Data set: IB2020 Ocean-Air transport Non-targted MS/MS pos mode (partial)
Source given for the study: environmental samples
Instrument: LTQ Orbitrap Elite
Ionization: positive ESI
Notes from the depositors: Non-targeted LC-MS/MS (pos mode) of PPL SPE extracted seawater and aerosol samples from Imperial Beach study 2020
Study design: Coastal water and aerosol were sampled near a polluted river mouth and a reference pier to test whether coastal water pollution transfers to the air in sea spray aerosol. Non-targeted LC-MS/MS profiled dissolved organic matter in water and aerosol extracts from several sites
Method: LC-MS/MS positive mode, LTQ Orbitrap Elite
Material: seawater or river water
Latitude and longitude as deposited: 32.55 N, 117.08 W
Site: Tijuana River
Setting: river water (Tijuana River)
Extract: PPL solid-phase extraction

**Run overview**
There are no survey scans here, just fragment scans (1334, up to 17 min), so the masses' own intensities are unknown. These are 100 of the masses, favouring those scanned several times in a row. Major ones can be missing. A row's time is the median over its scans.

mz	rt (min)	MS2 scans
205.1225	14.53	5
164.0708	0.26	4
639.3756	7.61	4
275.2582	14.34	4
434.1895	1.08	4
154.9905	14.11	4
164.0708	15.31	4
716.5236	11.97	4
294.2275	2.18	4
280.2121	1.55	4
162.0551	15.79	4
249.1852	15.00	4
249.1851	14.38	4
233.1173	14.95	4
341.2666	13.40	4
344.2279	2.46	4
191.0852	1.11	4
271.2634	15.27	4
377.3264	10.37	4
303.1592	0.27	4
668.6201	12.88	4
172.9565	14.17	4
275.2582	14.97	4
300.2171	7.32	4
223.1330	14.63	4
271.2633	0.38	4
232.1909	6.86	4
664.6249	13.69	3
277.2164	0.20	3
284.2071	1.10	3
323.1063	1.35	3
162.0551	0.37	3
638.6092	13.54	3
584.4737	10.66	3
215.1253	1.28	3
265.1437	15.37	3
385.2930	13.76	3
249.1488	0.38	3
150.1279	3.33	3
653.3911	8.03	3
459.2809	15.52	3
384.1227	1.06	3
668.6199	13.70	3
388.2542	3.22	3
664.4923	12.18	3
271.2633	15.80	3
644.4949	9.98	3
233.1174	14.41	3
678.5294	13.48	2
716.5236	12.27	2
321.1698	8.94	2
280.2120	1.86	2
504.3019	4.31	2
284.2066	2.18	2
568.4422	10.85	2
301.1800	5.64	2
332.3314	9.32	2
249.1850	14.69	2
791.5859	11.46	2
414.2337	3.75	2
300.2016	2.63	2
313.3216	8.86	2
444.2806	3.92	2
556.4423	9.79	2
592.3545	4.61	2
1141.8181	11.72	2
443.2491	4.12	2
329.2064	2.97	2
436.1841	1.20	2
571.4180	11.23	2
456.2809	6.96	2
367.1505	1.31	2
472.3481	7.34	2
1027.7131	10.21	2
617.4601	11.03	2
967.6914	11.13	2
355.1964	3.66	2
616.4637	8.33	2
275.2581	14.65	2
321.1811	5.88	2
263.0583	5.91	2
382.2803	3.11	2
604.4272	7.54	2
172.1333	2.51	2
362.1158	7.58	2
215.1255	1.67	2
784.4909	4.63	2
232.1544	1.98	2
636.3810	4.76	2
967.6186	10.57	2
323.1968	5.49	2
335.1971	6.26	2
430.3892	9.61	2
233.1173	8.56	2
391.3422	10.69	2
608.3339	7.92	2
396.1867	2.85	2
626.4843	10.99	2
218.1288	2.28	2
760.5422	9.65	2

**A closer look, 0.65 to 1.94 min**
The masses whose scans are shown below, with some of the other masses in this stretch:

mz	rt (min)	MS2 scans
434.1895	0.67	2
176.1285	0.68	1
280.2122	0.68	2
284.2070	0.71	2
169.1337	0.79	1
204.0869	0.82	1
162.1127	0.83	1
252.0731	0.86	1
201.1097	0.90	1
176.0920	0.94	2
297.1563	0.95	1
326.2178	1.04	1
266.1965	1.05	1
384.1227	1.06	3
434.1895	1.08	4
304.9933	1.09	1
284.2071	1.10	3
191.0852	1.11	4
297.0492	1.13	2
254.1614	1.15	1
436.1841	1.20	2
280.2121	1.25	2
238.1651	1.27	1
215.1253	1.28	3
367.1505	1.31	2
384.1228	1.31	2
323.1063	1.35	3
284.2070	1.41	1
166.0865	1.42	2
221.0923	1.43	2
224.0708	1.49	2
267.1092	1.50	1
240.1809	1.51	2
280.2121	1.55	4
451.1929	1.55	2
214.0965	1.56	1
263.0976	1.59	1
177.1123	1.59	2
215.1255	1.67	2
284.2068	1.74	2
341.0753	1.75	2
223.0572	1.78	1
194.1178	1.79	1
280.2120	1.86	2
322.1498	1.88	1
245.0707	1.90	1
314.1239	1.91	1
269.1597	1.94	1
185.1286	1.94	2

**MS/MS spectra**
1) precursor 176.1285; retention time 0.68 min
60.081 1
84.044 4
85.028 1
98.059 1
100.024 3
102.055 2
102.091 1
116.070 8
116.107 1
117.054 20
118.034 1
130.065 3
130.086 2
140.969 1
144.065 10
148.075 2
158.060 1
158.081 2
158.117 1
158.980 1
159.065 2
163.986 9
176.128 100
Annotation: Assigned product ions: 130.086 C6H12NO2+, 117.054 C5H9O3+, 116.070 C5H10NO2+, 84.044 C4H6NO+. The ion is C8H18NO3+. (p = 0.98)

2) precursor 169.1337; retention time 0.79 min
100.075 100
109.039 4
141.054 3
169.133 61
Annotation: The ion is C9H17N2O+. (p = 0.99)

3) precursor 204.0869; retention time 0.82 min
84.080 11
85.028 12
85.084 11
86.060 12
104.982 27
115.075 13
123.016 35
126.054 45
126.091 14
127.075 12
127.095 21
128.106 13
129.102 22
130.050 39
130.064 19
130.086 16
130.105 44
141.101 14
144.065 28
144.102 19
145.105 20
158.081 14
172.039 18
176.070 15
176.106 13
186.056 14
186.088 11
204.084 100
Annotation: Assigned ions: 144.065 C6H10NO3+, 130.086 C6H12NO2+, 130.050 C5H8NO3+, 126.091 C7H12NO+, 126.054 C6H8NO2+, 104.982 C2HO5+. The ion is C8H14NO5+. (p = 0.96)

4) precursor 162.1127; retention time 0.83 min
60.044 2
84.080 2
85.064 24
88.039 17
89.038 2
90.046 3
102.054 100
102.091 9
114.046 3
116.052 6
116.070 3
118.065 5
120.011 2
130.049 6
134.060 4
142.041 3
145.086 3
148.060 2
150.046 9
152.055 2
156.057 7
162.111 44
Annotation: Assigned product ions: 102.054 C4H8NO2+, 88.039 C3H6NO2+, 85.064 C5H9O+. The ion is C7H16NO3+. (p = 0.98)

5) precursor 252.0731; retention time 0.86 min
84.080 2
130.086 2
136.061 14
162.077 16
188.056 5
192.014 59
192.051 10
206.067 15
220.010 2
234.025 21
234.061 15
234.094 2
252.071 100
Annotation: Assigned product ions: 234.061 C9H8N5O3+, 206.067 C8H8N5O2+, 162.077 C7H8N5+. Ion C9H10N5O4+, likely [M+H]+ of C9H9N5O4; structure open. (p = 0.99). Likely class: Carboxylic acids and derivatives.
Possible structures for C9H9N5O4 [M+H]+ (probability):
  2-(9H-purin-6-ylamino)butanedioic acid, O=C(O)CC(Nc1ncnc2[nH]cnc12)C(=O)O: 38%
  something else: 62%

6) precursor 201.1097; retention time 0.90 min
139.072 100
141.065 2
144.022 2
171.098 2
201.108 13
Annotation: Ranked ion formulas (unconfirmed): C8H18NaO4+ 0.08. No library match.

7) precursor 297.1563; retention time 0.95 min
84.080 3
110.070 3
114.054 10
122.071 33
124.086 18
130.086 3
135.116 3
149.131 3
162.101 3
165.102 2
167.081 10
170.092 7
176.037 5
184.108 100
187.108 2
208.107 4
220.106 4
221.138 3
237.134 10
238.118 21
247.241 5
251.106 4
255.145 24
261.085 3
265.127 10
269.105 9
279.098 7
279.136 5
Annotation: Precursor loses C2H2O to 255.145, C2H4O2 to 237.134. Small ions: 170.092 C7H12N3O2+, 167.081 C8H11N2O2+, 124.086 C6H10N3+, 122.071 C6H8N3+, 114.054 C5H8NO2+. Ranked ion formulas (unconfirmed): C13H21N4O4+ 0.17. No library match.

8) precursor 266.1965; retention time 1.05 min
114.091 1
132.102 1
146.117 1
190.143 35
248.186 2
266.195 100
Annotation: Ion C12H28NO5+, likely [M+H]+ of C12H27NO5; structure open. (p = 0.84).
Possible structures for C12H27NO5 [M+H]+ (probability):
  CC(O)COCCN(CCO)CCOCC(C)O (in silico): 15%
  OCCCOCCN(CCO)CCOCCCO (in silico): 5%
  something else: 80%

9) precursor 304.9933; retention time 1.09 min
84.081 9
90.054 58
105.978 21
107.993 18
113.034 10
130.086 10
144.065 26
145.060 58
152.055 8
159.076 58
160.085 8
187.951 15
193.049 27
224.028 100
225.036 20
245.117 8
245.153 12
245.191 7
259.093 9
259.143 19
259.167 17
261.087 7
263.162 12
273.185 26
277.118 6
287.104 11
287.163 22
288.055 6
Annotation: Precursor loses SO3 to 225.036. Small ions: 113.034 C4H5N2O2+, 90.054 C3H8NO2+, 84.081 C5H10N+. Formula: undetermined. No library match.

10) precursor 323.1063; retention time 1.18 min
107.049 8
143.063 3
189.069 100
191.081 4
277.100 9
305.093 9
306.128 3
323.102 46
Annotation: Assigned ions: 305.093 C15H17N2O3S+, 189.069 C7H13N2O2S+. Ion C15H19N2O4S+, likely [M+H]+ of C15H18N2O4S; structure open. (p = 0.94)

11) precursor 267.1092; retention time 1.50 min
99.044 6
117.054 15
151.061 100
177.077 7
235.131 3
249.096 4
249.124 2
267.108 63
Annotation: Assigned ions: 177.077 C8H9N4O+, 151.061 C6H7N4O+, 117.054 C5H9O3+. Ion C11H15N4O4+, likely [M+H]+ of C11H14N4O4; structure open. (p = 0.96).
Possible structures for C11H14N4O4 [M+H]+ (probability):
  Nc1nc2c(ccn2C2CC(O)C(CO)O2)c(=O)[nH]1: 23%
  something else: 77%

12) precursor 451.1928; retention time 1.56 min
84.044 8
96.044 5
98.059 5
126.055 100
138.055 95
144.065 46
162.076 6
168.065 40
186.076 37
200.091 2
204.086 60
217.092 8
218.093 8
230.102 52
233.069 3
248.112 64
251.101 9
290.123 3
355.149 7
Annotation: Precursor loses C8H13NO5 to 248.112. Peaks explained: 248.112 C10H18NO6+, 230.102 C10H16NO5+, 204.086 C8H14NO5+, 144.065 C6H10NO3+, 138.055 C7H8NO2+, 126.055 C6H8NO2+. Best ion formula, uncertain: C18H31N2O11+. (p = 0.69)

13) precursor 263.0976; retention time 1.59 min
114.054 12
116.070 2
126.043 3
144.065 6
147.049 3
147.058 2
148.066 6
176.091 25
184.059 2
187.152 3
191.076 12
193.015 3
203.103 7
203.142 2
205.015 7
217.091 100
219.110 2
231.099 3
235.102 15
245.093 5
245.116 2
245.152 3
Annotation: Precursor loses CO to 235.102, CH2O2 to 217.091. Small ions: 114.054 C5H8NO2+. Formula: undetermined. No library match.

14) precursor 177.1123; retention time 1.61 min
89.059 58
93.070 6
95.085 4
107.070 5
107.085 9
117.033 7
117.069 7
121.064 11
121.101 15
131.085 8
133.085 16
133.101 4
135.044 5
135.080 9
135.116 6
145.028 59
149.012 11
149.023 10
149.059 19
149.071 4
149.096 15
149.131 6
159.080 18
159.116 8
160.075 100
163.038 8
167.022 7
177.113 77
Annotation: The ion at 89.059 would be the monomer if this is a proton-bound dimer. Small ions: 133.085 C6H13O3+, 121.101 C9H13+, 89.059 C4H9O2+. Often a marker: 133.085 (polyethylene glycol unit), 89.059 (polyethylene glycol unit); isomers are possible. Formula: undetermined. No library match.

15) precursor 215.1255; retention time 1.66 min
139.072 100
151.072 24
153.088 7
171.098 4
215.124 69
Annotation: [M+H]+ of C7H14N6O2; a weak lead is 2-N,4-N-bis(methoxymethyl)-1,3,5-triazine-2,4,6-triamine, COCNc1nc(N)nc(NCOC)n1 or something close to it. (p = 0.51)

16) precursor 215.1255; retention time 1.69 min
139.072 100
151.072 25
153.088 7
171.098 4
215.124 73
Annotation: [M+H]+ of C7H14N6O2; a weak lead is 2-N,4-N-bis(methoxymethyl)-1,3,5-triazine-2,4,6-triamine, COCNc1nc(N)nc(NCOC)n1 or something close to it. (p = 0.51)

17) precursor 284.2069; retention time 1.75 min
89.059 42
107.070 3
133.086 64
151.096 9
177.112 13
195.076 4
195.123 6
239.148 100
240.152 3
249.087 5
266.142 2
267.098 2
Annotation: Precursor loses C2H7N to 239.148. Peaks explained: 239.148 C10H23O6+, 151.096 C6H15O4+, 133.086 C6H13O3+, 89.059 C4H9O2+. Tentatively 3,6,9,12,15-Pentaoxaheptadecan-1-ol, CCOCCOCCOCCOCCOCCO (C12H26O6, [M+NH4]+). (p = 0.54). Likely class: Organooxygen compounds.
Possible structures for C12H26O6 [M+NH4]+ (probability):
  3,6,9,12,15-Pentaoxaheptadecan-1-ol, CCOCCOCCOCCOCCOCCO: 54%
  something else: 46%

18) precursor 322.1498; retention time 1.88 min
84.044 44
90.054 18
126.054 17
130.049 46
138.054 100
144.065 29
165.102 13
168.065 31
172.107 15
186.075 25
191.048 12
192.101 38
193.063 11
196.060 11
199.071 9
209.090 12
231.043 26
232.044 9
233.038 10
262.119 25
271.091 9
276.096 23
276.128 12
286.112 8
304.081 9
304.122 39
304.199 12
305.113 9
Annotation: Fragments: 138.054 C7H8NO2+, 130.049 C5H8NO3+. Best ion formula, uncertain: C13H24NO8+. (p = 0.85). Likely class: Organooxygen compounds.
Possible structures for C13H23NO8 [M+H]+ (probability):
  CCOC(=O)C(C)OC1OC(CO)C(O)C(O)C1NC(C)=O: 19%
  COC(=O)C(C)COC1OC(CO)C(O)C(O)C1NC(C)=O: 15%
  CC(=O)NC1C(OCCCCC(=O)O)OC(CO)C(O)C1O: 13%
  CC(C)C(=O)NC1C(O)OC(CO)C(O)C1OC(C)C(=O)O: 7%
  COC(=O)C(C)OC1C(O)C(CO)OC(OC)C1NC(C)=O: 5%
  something else: 41%

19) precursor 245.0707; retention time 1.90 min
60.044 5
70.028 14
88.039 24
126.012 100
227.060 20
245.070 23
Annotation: Precursor loses H2O to 227.060. Assigned product ions: 227.060 C8H11N4O2S+, 126.012 C4H4N3S+, 88.039 C3H6NO2+, 70.028 C3H4NO+, 60.044 C2H6NO+. Tentatively CON=C(C(=O)NCCO)c1csc(N)n1 (C8H12N4O3S, [M+H]+). (p = 0.54).
Possible structures for C8H12N4O3S [M+H]+ (probability):
  CON=C(C(=O)NCCO)c1csc(N)n1: 54%
  something else: 46%

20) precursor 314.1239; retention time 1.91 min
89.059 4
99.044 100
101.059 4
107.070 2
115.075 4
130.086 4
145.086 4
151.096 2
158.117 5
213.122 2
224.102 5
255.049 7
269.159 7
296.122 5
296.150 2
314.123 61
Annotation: Peaks explained: 255.049 C11H11O7+, 158.117 C8H16NO2+, 99.044 C5H7O2+. Best ion formula, uncertain: C14H20NO7+. (p = 0.64)

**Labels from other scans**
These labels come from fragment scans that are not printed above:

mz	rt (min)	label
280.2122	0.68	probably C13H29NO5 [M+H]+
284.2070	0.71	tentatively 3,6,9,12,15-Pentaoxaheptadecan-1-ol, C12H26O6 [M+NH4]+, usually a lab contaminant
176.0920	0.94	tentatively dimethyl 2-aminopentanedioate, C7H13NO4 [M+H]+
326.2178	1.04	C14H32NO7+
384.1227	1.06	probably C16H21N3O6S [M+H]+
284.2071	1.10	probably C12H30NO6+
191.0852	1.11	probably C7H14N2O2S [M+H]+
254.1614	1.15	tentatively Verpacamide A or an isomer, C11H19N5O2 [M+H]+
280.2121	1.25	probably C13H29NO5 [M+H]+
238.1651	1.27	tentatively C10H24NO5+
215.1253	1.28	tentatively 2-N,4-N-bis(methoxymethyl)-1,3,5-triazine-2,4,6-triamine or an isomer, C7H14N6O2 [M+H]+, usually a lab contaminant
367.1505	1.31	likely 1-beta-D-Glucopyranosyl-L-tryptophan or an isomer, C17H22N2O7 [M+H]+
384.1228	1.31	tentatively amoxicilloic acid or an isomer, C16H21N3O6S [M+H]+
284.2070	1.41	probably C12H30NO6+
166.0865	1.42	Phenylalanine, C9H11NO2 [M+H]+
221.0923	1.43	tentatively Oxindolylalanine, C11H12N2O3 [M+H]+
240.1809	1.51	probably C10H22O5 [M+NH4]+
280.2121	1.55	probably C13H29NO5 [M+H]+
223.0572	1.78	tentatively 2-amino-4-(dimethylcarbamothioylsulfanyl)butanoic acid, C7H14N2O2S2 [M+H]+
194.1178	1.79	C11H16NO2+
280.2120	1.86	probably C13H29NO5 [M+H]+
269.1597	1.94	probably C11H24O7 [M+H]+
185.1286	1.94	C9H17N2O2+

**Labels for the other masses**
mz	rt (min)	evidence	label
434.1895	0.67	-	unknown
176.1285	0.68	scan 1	C8H18NO3+
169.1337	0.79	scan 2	C9H17N2O+
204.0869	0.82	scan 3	C8H14NO5+
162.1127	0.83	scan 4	C7H16NO3+
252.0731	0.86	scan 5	probably C9H9N5O4 [M+H]+
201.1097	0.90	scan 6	unknown
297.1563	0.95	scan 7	unknown
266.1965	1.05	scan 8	probably C12H27NO5 [M+H]+
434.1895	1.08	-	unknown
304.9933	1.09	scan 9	unknown
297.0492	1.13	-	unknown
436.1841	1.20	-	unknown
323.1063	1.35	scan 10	probably C15H18N2O4S [M+H]+
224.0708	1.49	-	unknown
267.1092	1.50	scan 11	probably C11H14N4O4 [M+H]+
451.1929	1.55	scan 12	tentatively C18H31N2O11+
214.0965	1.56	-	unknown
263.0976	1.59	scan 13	unknown
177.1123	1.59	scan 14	unknown
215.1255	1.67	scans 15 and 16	tentatively 2-N,4-N-bis(methoxymethyl)-1,3,5-triazine-2,4,6-triamine or an isomer, C7H14N6O2 [M+H]+, usually a lab contaminant
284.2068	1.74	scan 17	tentatively 3,6,9,12,15-Pentaoxaheptadecan-1-ol, C12H26O6 [M+NH4]+, usually a lab contaminant
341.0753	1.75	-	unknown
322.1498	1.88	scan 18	tentatively C13H24NO8+
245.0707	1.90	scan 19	tentatively CON=C(C(=O)NCCO)c1csc(N)n1, C8H12N4O3S [M+H]+
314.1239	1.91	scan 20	tentatively C14H20NO7+